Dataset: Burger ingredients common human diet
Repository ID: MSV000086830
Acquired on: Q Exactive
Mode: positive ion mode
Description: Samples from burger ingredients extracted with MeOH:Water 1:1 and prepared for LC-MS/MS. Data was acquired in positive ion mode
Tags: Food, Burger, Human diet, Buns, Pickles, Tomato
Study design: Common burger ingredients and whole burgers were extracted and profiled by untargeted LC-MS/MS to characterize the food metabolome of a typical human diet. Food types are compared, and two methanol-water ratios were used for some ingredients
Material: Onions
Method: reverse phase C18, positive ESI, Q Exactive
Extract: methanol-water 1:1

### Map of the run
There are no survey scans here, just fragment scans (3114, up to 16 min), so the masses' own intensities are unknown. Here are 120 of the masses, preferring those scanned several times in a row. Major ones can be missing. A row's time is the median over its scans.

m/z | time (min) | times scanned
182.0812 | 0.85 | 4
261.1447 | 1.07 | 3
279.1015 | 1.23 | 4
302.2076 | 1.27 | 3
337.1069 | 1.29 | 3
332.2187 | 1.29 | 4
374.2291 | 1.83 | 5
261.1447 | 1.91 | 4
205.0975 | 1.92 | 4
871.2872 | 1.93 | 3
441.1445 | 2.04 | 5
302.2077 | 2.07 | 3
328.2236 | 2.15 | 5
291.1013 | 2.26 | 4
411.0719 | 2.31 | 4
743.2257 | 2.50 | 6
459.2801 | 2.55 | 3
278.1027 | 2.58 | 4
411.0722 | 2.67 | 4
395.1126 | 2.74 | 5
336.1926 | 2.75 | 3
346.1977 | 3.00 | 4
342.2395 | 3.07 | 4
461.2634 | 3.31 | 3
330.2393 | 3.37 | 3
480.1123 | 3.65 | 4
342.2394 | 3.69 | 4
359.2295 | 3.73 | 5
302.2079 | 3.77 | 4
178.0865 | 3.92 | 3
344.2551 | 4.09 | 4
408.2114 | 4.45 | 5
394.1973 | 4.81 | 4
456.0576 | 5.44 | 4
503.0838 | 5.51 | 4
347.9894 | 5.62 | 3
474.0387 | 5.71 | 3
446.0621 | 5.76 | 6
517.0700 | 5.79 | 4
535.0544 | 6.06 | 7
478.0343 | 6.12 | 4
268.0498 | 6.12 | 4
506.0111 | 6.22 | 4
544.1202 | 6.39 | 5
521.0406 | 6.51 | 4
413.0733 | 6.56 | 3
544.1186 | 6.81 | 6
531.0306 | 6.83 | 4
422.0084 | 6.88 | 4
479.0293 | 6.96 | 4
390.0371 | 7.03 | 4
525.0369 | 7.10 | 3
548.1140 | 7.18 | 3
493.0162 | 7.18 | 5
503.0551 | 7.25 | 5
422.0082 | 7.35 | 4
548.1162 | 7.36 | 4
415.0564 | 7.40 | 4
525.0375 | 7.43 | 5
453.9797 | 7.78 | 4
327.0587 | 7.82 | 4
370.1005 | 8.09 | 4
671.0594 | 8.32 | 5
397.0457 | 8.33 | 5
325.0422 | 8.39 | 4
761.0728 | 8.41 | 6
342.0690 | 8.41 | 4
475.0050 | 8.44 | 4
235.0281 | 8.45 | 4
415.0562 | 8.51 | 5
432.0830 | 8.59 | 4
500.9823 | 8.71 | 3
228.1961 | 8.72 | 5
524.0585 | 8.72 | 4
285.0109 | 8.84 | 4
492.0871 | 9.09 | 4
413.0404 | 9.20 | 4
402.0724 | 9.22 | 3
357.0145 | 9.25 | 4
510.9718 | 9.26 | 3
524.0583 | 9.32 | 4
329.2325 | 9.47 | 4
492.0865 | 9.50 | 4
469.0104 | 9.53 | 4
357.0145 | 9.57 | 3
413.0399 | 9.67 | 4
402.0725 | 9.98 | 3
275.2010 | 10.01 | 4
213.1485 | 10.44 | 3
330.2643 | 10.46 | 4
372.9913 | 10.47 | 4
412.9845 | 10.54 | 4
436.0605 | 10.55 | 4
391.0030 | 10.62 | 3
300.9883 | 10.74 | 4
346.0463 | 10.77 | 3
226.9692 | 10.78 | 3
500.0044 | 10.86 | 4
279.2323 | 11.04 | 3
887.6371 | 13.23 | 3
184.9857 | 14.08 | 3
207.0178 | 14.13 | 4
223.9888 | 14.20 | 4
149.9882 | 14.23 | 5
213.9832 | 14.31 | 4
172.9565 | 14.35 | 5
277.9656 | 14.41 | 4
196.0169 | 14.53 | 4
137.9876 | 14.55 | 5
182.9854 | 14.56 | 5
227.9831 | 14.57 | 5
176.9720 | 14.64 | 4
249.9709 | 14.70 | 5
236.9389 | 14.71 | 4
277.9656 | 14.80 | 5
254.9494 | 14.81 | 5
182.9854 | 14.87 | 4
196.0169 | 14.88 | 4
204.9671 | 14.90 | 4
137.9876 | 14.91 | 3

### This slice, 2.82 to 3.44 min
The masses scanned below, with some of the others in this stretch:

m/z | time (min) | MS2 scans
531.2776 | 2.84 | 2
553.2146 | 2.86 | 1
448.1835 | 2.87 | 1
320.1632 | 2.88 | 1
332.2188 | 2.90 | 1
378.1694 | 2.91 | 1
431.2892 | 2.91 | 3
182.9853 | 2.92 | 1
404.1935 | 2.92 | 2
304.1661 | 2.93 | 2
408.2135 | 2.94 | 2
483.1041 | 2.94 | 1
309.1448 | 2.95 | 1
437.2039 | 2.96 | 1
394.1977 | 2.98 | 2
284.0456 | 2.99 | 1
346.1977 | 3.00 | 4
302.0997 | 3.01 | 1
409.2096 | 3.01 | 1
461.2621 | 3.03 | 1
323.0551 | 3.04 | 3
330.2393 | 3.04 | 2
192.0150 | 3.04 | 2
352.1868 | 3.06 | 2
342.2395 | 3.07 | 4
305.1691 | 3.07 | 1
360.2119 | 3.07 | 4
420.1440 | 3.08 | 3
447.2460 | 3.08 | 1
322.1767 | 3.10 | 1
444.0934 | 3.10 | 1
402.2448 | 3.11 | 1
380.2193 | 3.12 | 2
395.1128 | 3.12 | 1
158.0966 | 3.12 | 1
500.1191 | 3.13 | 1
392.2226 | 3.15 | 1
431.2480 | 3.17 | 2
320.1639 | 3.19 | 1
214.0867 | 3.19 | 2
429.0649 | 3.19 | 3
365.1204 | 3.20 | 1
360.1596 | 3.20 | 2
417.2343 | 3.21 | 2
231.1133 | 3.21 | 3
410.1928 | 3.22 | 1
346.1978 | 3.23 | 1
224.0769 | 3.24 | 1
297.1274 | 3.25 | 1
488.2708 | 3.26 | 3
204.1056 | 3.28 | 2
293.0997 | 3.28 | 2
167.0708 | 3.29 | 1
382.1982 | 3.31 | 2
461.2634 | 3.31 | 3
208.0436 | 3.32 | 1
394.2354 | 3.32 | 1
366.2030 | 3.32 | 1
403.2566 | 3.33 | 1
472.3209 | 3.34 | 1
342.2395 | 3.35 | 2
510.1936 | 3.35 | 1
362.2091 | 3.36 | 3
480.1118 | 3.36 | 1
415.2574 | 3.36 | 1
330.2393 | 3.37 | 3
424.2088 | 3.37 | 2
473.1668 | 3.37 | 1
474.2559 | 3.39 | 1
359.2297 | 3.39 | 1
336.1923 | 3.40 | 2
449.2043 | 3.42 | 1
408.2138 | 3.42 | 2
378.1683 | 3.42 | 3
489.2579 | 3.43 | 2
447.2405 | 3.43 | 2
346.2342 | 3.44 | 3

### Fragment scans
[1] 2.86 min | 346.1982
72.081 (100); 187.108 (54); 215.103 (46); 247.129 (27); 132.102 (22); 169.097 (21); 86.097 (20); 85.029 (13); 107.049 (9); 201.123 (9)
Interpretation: C15H28N3O6+; most likely C15H27N3O6 as [M+H]+. No structure assigned. Confidence 0.98.
Possible structures for C15H27N3O6 [M+H]+ (probability): Val-Asp-Ile, CCC(C)C(NC(=O)C(CC(=O)O)NC(=O)C(N)C(C)C)C(=O)O, p=9%; Val-Asp-Leu, CC(C)CC(NC(=O)C(CC(=O)O)NC(=O)C(N)C(C)C)C(=O)O, p=7%; something else, p=84%
Fragment ions: 247.129 C10H19N2O5+ (C5H9NO lost); 215.103 C9H15N2O4+ (C6H13NO2 lost); 201.123 C9H17N2O3+ (C6H11NO3 lost); 187.108 C8H15N2O3+ (C7H13NO3 lost); 169.097 C8H13N2O2+ (C7H15NO4 lost); 132.102 C6H14NO2+; 107.049 C7H7O+; 86.097 C5H12N+; 85.029 C4H5O2+; 72.081 C4H10N+

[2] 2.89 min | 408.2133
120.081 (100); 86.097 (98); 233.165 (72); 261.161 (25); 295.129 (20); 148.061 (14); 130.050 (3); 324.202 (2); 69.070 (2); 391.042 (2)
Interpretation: C20H30N3O6+; most likely C20H29N3O6 as [M+H]+. No structure assigned. Confidence 1.00.
Possible structures for C20H29N3O6 [M+H]+ (probability): Leu-Phe-Glu, CC(C)CC(N)C(=O)NC(Cc1ccccc1)C(=O)NC(CCC(=O)O)C(=O)O, p=28%; Ile-Phe-Glu, CCC(C)C(N)C(=O)NC(Cc1ccccc1)C(=O)NC(CCC(=O)O)C(=O)O, p=17%; something else, p=55%
Fragment ions: 295.129 C14H19N2O5+ (C6H11NO lost); 261.161 C15H21N2O2+ (C5H9NO4 lost); 233.165 C14H21N2O+ (C6H9NO5 lost); 148.061 C5H10NO4+; 120.081 C8H10N+; 86.097 C5H12N+

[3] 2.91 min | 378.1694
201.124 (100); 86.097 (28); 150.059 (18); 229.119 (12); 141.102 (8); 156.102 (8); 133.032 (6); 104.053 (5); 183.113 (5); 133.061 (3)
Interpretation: [M+H]+ of C15H27N3O6S; a weak lead is Asp-Leu-Met, CSCCC(NC(=O)C(CC(C)C)NC(=O)C(N)CC(=O)O)C(=O)O or something close to it. Confidence 0.52.
Possible structures for C15H27N3O6S [M+H]+ (probability): Asp-Leu-Met, CSCCC(NC(=O)C(CC(C)C)NC(=O)C(N)CC(=O)O)C(=O)O, p=18%; Asp-Ile-Met, CCC(C)C(NC(=O)C(N)CC(=O)O)C(=O)NC(CCSC)C(=O)O, p=5%; something else, p=77%
Fragment ions: 229.119 C10H17N2O4+ (C5H11NO2S lost); 201.124 C9H17N2O3+ (C6H11NO3S lost); 183.113 C9H15N2O2+ (C6H13NO4S lost); 156.102 C8H14NO2+; 150.059 C5H12NO2S+; 141.102 C7H13N2O+; 133.032 C5H9O2S+; 104.053 C4H10NS+; 86.097 C5H12N+

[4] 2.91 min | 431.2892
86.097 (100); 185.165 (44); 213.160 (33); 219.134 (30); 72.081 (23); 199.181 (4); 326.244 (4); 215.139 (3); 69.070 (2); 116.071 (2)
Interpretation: C20H39N4O6+; most likely C20H38N4O6 as [M+H]+. No structure assigned. Confidence 0.99.
Fragment ions: 326.244 C17H32N3O3+ (C3H7NO3 lost); 219.134 C9H19N2O4+; 213.160 C11H21N2O2+; 199.181 C11H23N2O+; 185.165 C10H21N2O+; 86.097 C5H12N+; 72.081 C4H10N+

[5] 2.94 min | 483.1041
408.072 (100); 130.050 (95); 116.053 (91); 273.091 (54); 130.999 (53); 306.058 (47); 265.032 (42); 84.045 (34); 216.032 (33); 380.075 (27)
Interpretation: Losses from the precursor: C2H5NO2 to 408.072. Small ions: 130.050 C5H8NO3+, 84.045 C4H6NO+.

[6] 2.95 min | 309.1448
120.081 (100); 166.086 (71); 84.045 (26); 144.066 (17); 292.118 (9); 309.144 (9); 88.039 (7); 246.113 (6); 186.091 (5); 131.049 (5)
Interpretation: C15H21N2O5+; most likely C15H20N2O5 as [M+H]+. No structure assigned. Confidence 0.99.
Possible structures for C15H20N2O5 [M+H]+ (probability): COC(=O)C(N)CCC(=O)NC(Cc1ccccc1)C(=O)O (in silico), p=16%; something else, p=84%
Fragment ions: 309.144 C15H21N2O5+ (precursor); 292.118 C15H18NO5+ (NH3 lost); 246.113 C14H16NO3+ (CH5NO2 lost); 186.091 C12H12NO+ (C3H9NO4 lost); 166.086 C9H12NO2+ (C6H9NO3 lost); 144.066 C6H10NO3+ (C9H11NO2 lost); 131.049 C9H7O+ (C6H14N2O4 lost); 120.081 C8H10N+ (C7H11NO5 lost); 88.039 C3H6NO2+; 84.045 C4H6NO+

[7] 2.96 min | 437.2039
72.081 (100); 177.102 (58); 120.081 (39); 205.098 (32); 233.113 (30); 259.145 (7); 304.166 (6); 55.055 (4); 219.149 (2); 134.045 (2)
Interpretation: C20H29N4O7+; most likely C20H28N4O7 as [M+H]+. No structure assigned. Confidence 0.99.
Possible structures for C20H28N4O7 [M+H]+ (probability): CC(C)C(NC(=O)C(Cc1ccccc1)NC(=O)CN)C(=O)NC(CC(=O)O)C(=O)O (in silico), p=21%; something else, p=79%
Fragment ions: 304.166 C16H22N3O3+ (C4H7NO4 lost); 259.145 C15H19N2O2+ (C5H10N2O5 lost); 233.113 C9H17N2O5+; 205.098 C11H13N2O2+; 177.102 C10H13N2O+; 120.081 C8H10N+; 72.081 C4H10N+; 55.055 C4H7+

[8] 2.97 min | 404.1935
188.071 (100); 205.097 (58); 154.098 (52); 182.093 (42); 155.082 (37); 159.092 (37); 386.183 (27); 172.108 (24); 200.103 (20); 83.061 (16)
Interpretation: [M+H]+ of C19H25N5O5; a weak lead is CC(NC(=O)C(N)CCC(N)=O)C(=O)NC(Cc1c[nH]c2ccccc12)C(=O)O or something close to it. Confidence 0.67. Class: Polypeptides.
Fragment ions: 386.183 C19H24N5O4+ (H2O lost); 205.097 C11H13N2O2+ (C8H13N3O3 lost); 200.103 C8H14N3O3+; 188.071 C11H10NO2+; 182.093 C8H12N3O2+; 172.108 C7H14N3O2+; 159.092 C10H11N2+; 155.082 C7H11N2O2+; 154.098 C7H12N3O+; 83.061 C4H7N2+

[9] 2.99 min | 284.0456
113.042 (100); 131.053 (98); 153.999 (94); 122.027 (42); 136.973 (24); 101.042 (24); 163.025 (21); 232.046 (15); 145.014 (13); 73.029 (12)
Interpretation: C9H18NO3S3+; most likely C9H17NO3S3 as [M+H]+. No structure assigned. Confidence 0.86. Class: Carboxylic acids and derivatives.
Fragment ions: 232.046 C9H14NO2S2+; 163.025 C6H11OS2+ (C3H7NO2S lost); 153.999 C3H8NO2S2+ (C6H10OS lost); 145.014 C6H9S2+ (C3H9NO3S lost); 136.973 C3H5O2S2+ (C6H13NOS lost); 131.053 C6H11OS+ (C3H7NO2S2 lost); 122.027 C3H8NO2S+ (C6H10OS2 lost); 113.042 C6H9S+ (C3H9NO3S2 lost); 101.042 C5H9S+ (C4H9NO3S2 lost); 73.029 C3H5O2+

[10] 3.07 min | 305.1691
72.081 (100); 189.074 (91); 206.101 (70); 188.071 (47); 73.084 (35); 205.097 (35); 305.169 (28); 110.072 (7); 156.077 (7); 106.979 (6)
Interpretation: Small ions: 156.077 C6H10N3O2+, 110.072 C5H8N3+, 72.081 C4H10N+.

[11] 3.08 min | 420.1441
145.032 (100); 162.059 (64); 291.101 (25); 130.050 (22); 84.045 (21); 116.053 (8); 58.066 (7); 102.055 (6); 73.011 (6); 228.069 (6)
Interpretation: C16H26N3O8S+; most likely C16H25N3O8S as [M+H]+. No structure assigned. Confidence 1.00. Class: Carboxylic acids and derivatives.
Possible structures for C16H25N3O8S [M+H]+ (probability): C=CCSCC(NC(=O)CCC(NC(=O)CCC(N)C(=O)O)C(=O)O)C(=O)O (in silico), p=22%; something else, p=78%
Fragment ions: 291.101 C11H19N2O5S+ (C5H7NO3 lost); 228.069 C10H14NO3S+ (C6H12N2O5 lost); 162.059 C6H12NO2S+; 145.032 C6H9O2S+; 130.050 C5H8NO3+; 116.053 C5H10NS+; 102.055 C4H8NO2+; 84.045 C4H6NO+; 73.011 C3H5S+; 58.066 C3H8N+

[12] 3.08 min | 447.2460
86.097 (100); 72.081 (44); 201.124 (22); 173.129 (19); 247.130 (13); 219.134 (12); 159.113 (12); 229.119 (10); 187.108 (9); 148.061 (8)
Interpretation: Formula candidates: C19H35N4O8+ 0.14. Small ions: 173.129 C8H17N2O2+, 159.113 C7H15N2O2+, 148.061 C5H10NO4+, 86.097 C5H12N+, 72.081 C4H10N+.

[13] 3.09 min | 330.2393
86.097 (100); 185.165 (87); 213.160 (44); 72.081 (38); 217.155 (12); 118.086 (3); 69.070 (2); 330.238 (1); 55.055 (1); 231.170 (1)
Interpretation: C16H32N3O4+; most likely C16H31N3O4 as [M+H]+. No structure assigned. Confidence 0.99.
Possible structures for C16H31N3O4 [M+H]+ (probability): Leu-Val-Val, CC(C)CC(N)C(=O)NC(C(=O)NC(C(=O)O)C(C)C)C(C)C, p=11%; Ile-Val-Val, CCC(C)C(N)C(=O)NC(C(=O)NC(C(=O)O)C(C)C)C(C)C, p=5%; Val-Ile-Val, CCC(C)C(NC(=O)C(N)C(C)C)C(=O)NC(C(=O)O)C(C)C, p=5%; Val-Leu-Val, CC(C)CC(NC(=O)C(N)C(C)C)C(=O)NC(C(=O)O)C(C)C, p=3%; something else, p=76%
Fragment ions: 330.238 C16H32N3O4+ (precursor); 217.155 C10H21N2O3+ (C6H11NO lost); 213.160 C11H21N2O2+ (C5H11NO2 lost); 185.165 C10H21N2O+ (C6H11NO3 lost); 86.097 C5H12N+; 72.081 C4H10N+

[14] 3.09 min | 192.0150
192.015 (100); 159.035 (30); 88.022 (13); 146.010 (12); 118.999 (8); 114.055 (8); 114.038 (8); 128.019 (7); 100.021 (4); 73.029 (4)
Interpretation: Ion formula C6H10NO2S2+; adduct and structure open. Confidence 0.96.
Fragment ions: 192.015 C6H10NO2S2+ (precursor); 146.010 C5H8NS2+ (CH2O2 lost); 118.999 C4H7S2+ (C2H3NO2 lost); 114.055 C5H8NO2+ (CH2S2 lost); 114.038 C5H8NS+ (CH2O2S lost); 100.021 C4H6NS+ (C2H4O2S lost); 88.022 C3H6NS+ (C3H4O2S lost); 73.029 C3H5O2+ (C3H5NS2 lost)

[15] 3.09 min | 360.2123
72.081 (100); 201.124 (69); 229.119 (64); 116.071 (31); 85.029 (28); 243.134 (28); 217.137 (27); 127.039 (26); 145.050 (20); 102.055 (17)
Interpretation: C16H30N3O6+; most likely C16H29N3O6 as [M+H]+. No structure assigned. Confidence 0.92.
Fragment ions: 243.134 C11H19N2O4+ (C5H11NO2 lost); 229.119 C10H17N2O4+ (C6H13NO2 lost); 201.124 C9H17N2O3+ (C7H13NO3 lost); 145.050 C6H9O4+; 127.039 C6H7O3+; 116.071 C5H10NO2+; 102.055 C4H8NO2+; 85.029 C4H5O2+; 72.081 C4H10N+

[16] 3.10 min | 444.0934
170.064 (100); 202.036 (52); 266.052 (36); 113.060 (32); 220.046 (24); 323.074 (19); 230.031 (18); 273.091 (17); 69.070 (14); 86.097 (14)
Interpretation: Formula candidates: C22H22NO5S2+ 0.48. Small ions: 113.060 C6H9O2+, 86.097 C5H12N+, 69.070 C5H9+.

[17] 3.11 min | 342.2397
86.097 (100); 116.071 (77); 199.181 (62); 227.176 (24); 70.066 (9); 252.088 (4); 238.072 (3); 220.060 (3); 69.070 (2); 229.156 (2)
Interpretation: [M+H]+ of C17H31N3O4; a weak lead is Ile-Ile-Pro, CCC(C)C(N)C(=O)NC(C(=O)N1CCCC1C(=O)O)C(C)CC or something close to it. Confidence 0.53. Class: Carboxylic acids and derivatives.
Possible structures for C17H31N3O4 [M+H]+ (probability): Ile-Ile-Pro, CCC(C)C(N)C(=O)NC(C(=O)N1CCCC1C(=O)O)C(C)CC, p=25%; Ile-Leu-Pro, CCC(C)C(N)C(=O)NC(CC(C)C)C(=O)N1CCCC1C(=O)O, p=8%; Leu-Ile-Pro, CCC(C)C(NC(=O)C(N)CC(C)C)C(=O)N1CCCC1C(=O)O, p=5%; Leu-Leu-Pro, CC(C)CC(N)C(=O)NC(CC(C)C)C(=O)N1CCCC1C(=O)O, p=5%; something else, p=57%
Fragment ions: 227.176 C12H23N2O2+ (C5H9NO2 lost); 199.181 C11H23N2O+ (C6H9NO3 lost); 116.071 C5H10NO2+; 86.097 C5H12N+; 70.066 C4H8N+

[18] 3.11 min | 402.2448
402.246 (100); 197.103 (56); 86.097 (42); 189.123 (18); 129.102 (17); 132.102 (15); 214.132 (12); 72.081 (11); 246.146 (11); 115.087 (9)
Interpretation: Small ions: 132.102 C6H14NO2+, 129.102 C6H13N2O+, 115.087 C5H11N2O+, 86.097 C5H12N+, 72.081 C4H10N+.

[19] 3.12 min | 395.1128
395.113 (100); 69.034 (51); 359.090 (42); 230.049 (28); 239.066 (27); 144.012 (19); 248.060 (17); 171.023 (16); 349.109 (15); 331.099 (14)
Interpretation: Small ions: 69.034 C4H5O+.

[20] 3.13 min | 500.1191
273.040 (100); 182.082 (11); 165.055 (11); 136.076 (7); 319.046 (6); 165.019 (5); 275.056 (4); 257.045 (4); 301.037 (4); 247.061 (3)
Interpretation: Tentative composition C24H22NO11+. Confidence 0.55.
Fragment ions: 319.046 C15H11O8+ (C9H11NO3 lost); 275.056 C14H11O6+; 273.040 C14H9O6+; 182.082 C9H12NO3+; 165.055 C9H9O3+; 165.019 C8H5O4+; 136.076 C8H10NO+

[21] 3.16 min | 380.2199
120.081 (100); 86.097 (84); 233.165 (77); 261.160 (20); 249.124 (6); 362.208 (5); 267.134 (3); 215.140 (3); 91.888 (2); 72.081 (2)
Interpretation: C19H30N3O5+; most likely C19H29N3O5 as [M+H]+. No structure assigned. Confidence 0.99.
Possible structures for C19H29N3O5 [M+H]+ (probability): Ile-Phe-Thr, CCC(C)C(N)C(=O)NC(Cc1ccccc1)C(=O)NC(C(=O)O)C(C)O, p=22%; Leu-Phe-Thr, CC(C)CC(N)C(=O)NC(Cc1ccccc1)C(=O)NC(C(=O)O)C(C)O, p=19%; something else, p=59%
Fragment ions: 362.208 C19H28N3O4+ (H2O lost); 261.160 C15H21N2O2+ (C4H9NO3 lost); 249.124 C13H17N2O3+ (C6H13NO2 lost); 233.165 C14H21N2O+ (C5H9NO4 lost); 120.081 C8H10N+; 86.097 C5H12N+

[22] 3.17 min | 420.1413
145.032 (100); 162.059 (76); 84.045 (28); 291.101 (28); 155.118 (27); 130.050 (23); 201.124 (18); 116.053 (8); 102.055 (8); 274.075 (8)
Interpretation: Small ions: 155.118 C8H15N2O+, 130.050 C5H8NO3+, 102.055 C4H8NO2+, 84.045 C4H6NO+.

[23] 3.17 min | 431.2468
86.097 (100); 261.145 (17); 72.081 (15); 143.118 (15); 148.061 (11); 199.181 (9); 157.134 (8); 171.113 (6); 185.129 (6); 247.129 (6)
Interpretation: Small ions: 171.113 C8H15N2O2+, 157.134 C8H17N2O+, 148.061 C5H10NO4+, 143.118 C7H15N2O+, 86.097 C5H12N+, 72.081 C4H10N+.

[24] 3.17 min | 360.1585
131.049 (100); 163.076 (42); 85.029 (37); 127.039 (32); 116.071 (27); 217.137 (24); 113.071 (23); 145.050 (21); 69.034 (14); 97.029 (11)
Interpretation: Formula candidates: C15H26N3O5S+ 0.10. Small ions: 145.050 C6H9O4+, 127.039 C6H7O3+, 116.071 C5H10NO2+, 113.071 C5H9N2O+, 97.029 C5H5O2+, 85.029 C4H5O2+, 69.034 C4H5O+.

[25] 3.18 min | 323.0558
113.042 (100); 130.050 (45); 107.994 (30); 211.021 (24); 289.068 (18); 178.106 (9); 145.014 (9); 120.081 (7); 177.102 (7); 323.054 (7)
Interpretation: Losses from the precursor: H2S to 289.068. Small ions: 130.050 C5H8NO3+, 120.081 C8H10N+.

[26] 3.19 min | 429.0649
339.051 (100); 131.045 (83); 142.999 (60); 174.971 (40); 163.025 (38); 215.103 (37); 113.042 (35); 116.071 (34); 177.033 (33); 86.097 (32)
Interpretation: Small ions: 116.071 C5H10NO2+, 86.097 C5H12N+.

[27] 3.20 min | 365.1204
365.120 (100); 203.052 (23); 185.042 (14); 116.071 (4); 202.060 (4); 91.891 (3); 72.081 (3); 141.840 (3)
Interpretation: Tentative composition C16H22NaO8+. Confidence 0.62.
Possible structures for C16H22O8 [M+Na]+ (probability): coniferin, COc1cc(C=CCO)ccc1OC1OC(CO)C(O)C(O)C1O, p=17%; something else, p=83%
Fragment ions: 365.120 C16H22NaO8+ (precursor); 203.052 C6H12NaO6+ (C10H10O2 lost); 202.060 C10H11NaO3+•; 185.042 C6H10NaO5+ (C10H12O3 lost)

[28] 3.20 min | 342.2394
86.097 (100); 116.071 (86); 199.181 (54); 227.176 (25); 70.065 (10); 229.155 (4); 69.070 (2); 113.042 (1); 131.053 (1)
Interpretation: [M+H]+ of C17H31N3O4; a weak lead is Ile-Ile-Pro, CCC(C)C(N)C(=O)NC(C(=O)N1CCCC1C(=O)O)C(C)CC or something close to it. Confidence 0.53. Class: Carboxylic acids and derivatives.
Possible structures for C17H31N3O4 [M+H]+ (probability): Ile-Ile-Pro, CCC(C)C(N)C(=O)NC(C(=O)N1CCCC1C(=O)O)C(C)CC, p=25%; Ile-Leu-Pro, CCC(C)C(N)C(=O)NC(CC(C)C)C(=O)N1CCCC1C(=O)O, p=8%; Leu-Ile-Pro, CCC(C)C(NC(=O)C(N)CC(C)C)C(=O)N1CCCC1C(=O)O, p=5%; Leu-Leu-Pro, CC(C)CC(N)C(=O)NC(CC(C)C)C(=O)N1CCCC1C(=O)O, p=5%; something else, p=57%
Fragment ions: 229.155 C11H21N2O3+ (C6H11NO lost); 227.176 C12H23N2O2+ (C5H9NO2 lost); 199.181 C11H23N2O+ (C6H9NO3 lost); 116.071 C5H10NO2+; 86.097 C5H12N+; 70.065 C4H8N+

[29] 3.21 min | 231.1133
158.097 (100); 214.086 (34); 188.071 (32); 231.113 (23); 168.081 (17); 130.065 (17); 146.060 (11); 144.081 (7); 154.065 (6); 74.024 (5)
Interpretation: Putatively Tetrahydroharman-3-carboxylic acid (C13H14N2O2, [M+H]+): C1c2c([nH]c3ccccc23)C(C)NC1C(=O)O.
Fragment ions: 231.113 C13H15N2O2+ (precursor); 214.086 C13H12NO2+ (NH3 lost); 188.071 C11H10NO2+ (C2H5N lost); 168.081 C12H10N+ (CH5NO2 lost); 158.097 C11H12N+ (C2H3NO2 lost); 154.065 C11H8N+ (C2H7NO2 lost); 146.060 C9H8NO+ (C4H7NO lost); 144.081 C10H10N+ (C3H5NO2 lost); 130.065 C9H8N+ indolylmethyl (quinolinium); 74.024 C2H4NO2+ (C11H11N lost)

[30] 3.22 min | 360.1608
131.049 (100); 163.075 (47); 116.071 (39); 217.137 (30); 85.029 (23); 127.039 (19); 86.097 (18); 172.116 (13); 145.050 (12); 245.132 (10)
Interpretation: Small ions: 145.050 C6H9O4+, 127.039 C6H7O3+, 116.071 C5H10NO2+, 86.097 C5H12N+, 85.029 C4H5O2+.

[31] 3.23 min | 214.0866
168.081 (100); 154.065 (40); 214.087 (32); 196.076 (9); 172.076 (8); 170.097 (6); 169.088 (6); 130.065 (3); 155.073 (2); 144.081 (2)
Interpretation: Appears at about the same time as scan 29, and the two masses fit one molecule, C13H14N2O2, as [M+H]+ there and [M+H-NH3]+ here. So this ion is probably C13H12NO2+.
Fragment ions: 214.087 C13H12NO2+ (precursor); 196.076 C13H10NO+ (H2O lost); 172.076 C11H10NO+ (C2H2O lost); 170.097 C12H12N+ (CO2 lost); 168.081 C12H10N+ (CH2O2 lost); 154.065 C11H8N+ (C2H4O2 lost)

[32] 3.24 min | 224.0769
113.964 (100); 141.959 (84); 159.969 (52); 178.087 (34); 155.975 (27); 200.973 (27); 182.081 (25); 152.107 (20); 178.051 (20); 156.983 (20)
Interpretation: No confident match or formula.

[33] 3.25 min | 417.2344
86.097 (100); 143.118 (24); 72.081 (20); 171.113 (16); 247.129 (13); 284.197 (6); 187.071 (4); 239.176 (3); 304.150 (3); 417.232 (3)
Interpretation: C18H33N4O7+; most likely C18H32N4O7 as [M+H]+. No structure assigned. Confidence 0.97.
Fragment ions: 417.232 C18H33N4O7+ (precursor); 284.197 C14H26N3O3+ (C4H7NO4 lost); 247.129 C10H19N2O5+ (C8H14N2O2 lost); 171.113 C8H15N2O2+; 143.118 C7H15N2O+; 86.097 C5H12N+; 72.081 C4H10N+

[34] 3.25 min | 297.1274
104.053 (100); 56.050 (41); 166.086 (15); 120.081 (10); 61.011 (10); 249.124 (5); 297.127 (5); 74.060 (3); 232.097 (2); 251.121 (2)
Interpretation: Neutral formula C14H20N2O3S ([M+H]+); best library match H-Met-Phe-OH, SMILES CSCCC(N)C(=O)NC(Cc1ccccc1)C(=O)O.
Fragment ions: 297.127 C14H21N2O3S+ (precursor); 251.121 C13H19N2OS+ (CH2O2 lost); 249.124 C13H17N2O3+ (CH4S lost); 232.097 C13H14NO3+; 166.086 C9H12NO2+ (*NC(Cc1ccccc1)C(=O)O); 120.081 C8H10N+ phenylalanine immonium; 104.053 C4H10NS+ (*C(N)CCSC); 74.060 C3H8NO+; 61.011 C2H5S+; 56.050 C3H6N+

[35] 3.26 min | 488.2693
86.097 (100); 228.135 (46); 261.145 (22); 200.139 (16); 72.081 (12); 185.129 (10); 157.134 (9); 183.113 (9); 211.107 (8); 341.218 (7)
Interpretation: Small ions: 157.134 C8H17N2O+, 86.097 C5H12N+, 72.081 C4H10N+.

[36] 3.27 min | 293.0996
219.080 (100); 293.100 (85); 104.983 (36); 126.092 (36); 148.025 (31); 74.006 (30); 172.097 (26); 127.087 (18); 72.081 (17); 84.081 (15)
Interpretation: Tentative composition C11H21N2O3S2+. Confidence 0.54.
Fragment ions: 293.100 C11H21N2O3S2+ (precursor); 219.080 C8H15N2O3S+ (C3H6S lost); 172.097 C8H14NO3+ (C3H7NS2 lost); 148.025 C5H10NS2+ (C6H11NO3 lost); 127.087 C6H11N2O+ (C5H10O2S2 lost); 126.092 C7H12NO+ (C4H9NO2S2 lost); 104.983 C3H5S2+ (C8H16N2O3 lost); 84.081 C5H10N+; 74.006 C2H4NS+; 72.081 C4H10N+

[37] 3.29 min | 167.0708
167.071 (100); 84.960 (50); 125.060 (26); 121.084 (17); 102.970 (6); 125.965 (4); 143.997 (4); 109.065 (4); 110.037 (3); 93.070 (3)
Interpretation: C9H11O3+; most likely C9H10O3 as [M+H]+. No structure assigned.

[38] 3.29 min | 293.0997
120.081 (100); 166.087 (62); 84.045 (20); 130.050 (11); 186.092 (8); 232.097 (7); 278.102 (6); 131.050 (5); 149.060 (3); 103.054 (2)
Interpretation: Small ions: 130.050 C5H8NO3+, 120.081 C8H10N+, 84.045 C4H6NO+.

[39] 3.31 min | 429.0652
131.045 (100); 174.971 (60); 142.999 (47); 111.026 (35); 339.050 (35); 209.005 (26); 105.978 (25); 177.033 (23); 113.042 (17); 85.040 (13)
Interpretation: Small ions: 85.040 C3H5N2O+.

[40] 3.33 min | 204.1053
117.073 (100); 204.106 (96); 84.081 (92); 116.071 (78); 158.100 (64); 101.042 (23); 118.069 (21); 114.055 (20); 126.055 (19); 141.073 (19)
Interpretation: Ion formula C9H18NO2S+; adduct and structure open. Confidence 0.99.
Possible structures for C9H17NO2S [M+H]+ (probability): CC1(C)CC(C(=O)O)NC(C)(C)S1 (in silico), p=12%; something else, p=88%
Fragment ions: 204.106 C9H18NO2S+ (precursor); 158.100 C8H16NS+ (CH2O2 lost); 141.073 C8H13S+ (CH5NO2 lost); 126.055 C6H8NO2+; 118.069 C5H12NS+ (C4H6O2 lost); 117.073 C6H13S+ (C3H5NO2 lost); 116.071 C5H10NO2+ (C4H8S lost); 114.055 C5H8NO2+ (C4H10S lost); 101.042 C5H9S+ (C4H9NO2 lost); 84.081 C5H10N+ (C4H8O2S lost)

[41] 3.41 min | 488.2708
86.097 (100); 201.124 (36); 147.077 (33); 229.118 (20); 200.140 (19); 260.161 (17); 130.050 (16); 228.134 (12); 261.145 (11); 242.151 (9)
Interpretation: C21H38N5O8+; most likely C21H37N5O8 as [M+H]+. No structure assigned. Confidence 0.95.
Fragment ions: 261.145 C11H21N2O5+; 260.161 C11H22N3O4+; 242.151 C11H20N3O3+; 229.118 C10H17N2O4+; 228.134 C10H18N3O3+; 201.124 C9H17N2O3+; 200.140 C9H18N3O2+; 147.077 C5H11N2O3+; 130.050 C5H8NO3+; 86.097 C5H12N+

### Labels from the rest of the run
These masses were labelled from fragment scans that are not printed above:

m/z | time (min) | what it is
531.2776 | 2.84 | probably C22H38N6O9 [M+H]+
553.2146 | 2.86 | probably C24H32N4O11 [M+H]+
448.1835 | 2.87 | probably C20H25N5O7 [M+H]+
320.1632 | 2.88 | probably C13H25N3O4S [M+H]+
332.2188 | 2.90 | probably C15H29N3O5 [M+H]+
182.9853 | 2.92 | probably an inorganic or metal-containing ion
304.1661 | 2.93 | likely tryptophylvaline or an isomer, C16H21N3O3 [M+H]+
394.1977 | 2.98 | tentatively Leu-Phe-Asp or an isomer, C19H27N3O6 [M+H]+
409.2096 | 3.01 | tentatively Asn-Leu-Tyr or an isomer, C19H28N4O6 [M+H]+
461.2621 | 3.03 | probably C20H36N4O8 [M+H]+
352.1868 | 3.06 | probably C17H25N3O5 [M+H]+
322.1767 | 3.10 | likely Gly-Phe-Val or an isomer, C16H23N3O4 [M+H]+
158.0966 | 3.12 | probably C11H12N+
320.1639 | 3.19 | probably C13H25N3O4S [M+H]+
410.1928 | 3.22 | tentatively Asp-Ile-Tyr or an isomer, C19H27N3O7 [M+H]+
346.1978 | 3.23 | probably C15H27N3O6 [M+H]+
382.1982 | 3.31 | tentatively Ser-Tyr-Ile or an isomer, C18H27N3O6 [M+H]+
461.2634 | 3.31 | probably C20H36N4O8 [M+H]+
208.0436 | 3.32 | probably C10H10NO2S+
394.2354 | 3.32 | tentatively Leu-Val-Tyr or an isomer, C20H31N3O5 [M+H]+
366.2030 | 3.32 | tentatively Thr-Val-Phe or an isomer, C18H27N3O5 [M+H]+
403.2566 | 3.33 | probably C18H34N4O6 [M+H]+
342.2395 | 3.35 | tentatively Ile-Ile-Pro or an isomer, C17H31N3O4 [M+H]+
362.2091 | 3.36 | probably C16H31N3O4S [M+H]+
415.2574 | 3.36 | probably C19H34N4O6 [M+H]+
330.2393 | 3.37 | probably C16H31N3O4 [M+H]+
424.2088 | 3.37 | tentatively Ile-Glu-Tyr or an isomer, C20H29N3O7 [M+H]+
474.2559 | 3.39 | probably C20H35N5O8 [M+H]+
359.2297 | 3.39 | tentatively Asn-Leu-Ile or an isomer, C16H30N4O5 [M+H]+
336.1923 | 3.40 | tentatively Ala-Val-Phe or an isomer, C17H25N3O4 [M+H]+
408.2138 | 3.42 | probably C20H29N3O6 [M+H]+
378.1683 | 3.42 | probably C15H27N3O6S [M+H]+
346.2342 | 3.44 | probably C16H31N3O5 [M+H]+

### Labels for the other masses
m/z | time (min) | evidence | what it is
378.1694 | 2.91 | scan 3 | tentatively Asp-Leu-Met or an isomer, C15H27N3O6S [M+H]+
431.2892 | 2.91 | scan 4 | probably C20H38N4O6 [M+H]+
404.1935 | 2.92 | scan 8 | tentatively CC(NC(=O)C(N)CCC(N)=O)C(=O)NC(Cc1c[nH]c2ccccc12)C(=O)O or an isomer, C19H25N5O5 [M+H]+
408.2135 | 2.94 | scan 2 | probably C20H29N3O6 [M+H]+
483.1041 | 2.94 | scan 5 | no label
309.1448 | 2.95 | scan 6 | probably C15H20N2O5 [M+H]+
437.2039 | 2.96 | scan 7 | probably C20H28N4O7 [M+H]+
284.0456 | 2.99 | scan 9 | probably C9H17NO3S3 [M+H]+
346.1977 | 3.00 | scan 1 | probably C15H27N3O6 [M+H]+
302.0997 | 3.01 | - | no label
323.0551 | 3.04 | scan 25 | no label
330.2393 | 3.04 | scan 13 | probably C16H31N3O4 [M+H]+
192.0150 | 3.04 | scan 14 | C6H10NO2S2+
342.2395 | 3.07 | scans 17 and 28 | tentatively Ile-Ile-Pro or an isomer, C17H31N3O4 [M+H]+
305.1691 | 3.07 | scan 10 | no label
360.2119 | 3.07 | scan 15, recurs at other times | probably C16H29N3O6 [M+H]+ (perhaps background, or a peak's tail)
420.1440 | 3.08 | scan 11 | probably C16H25N3O8S [M+H]+
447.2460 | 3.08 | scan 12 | no label
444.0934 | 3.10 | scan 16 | no label
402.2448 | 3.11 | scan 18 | no label
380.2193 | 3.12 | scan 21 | probably C19H29N3O5 [M+H]+
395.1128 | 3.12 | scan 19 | no label
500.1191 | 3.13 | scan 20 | tentatively C24H22NO11+
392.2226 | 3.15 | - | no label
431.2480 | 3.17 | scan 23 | no label
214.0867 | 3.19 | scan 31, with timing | probably [M+H-NH3]+ of the molecule that gives 231.1133 (putatively Tetrahydroharman-3-carboxylic acid)
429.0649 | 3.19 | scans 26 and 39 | no label
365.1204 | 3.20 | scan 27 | tentatively C16H22NaO8+
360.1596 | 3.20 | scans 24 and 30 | no label
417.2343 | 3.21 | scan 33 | probably C18H32N4O7 [M+H]+
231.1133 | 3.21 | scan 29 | putatively Tetrahydroharman-3-carboxylic acid, C13H14N2O2 [M+H]+
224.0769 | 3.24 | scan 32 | no label
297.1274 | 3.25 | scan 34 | putatively H-Met-Phe-OH, C14H20N2O3S [M+H]+
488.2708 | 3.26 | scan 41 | probably C21H37N5O8 [M+H]+
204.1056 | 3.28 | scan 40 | C9H18NO2S+
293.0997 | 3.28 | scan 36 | tentatively C11H21N2O3S2+
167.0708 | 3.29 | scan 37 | probably C9H10O3 [M+H]+
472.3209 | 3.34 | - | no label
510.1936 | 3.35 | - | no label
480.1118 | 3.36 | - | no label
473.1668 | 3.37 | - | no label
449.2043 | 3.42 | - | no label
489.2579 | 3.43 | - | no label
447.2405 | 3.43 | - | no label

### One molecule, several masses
- At 3.21 min, 2 masses probably come from one molecule, putatively Tetrahydroharman-3-carboxylic acid (C13H14N2O2): 231.1133 [M+H]+ and 214.0867 [M+H-NH3]+.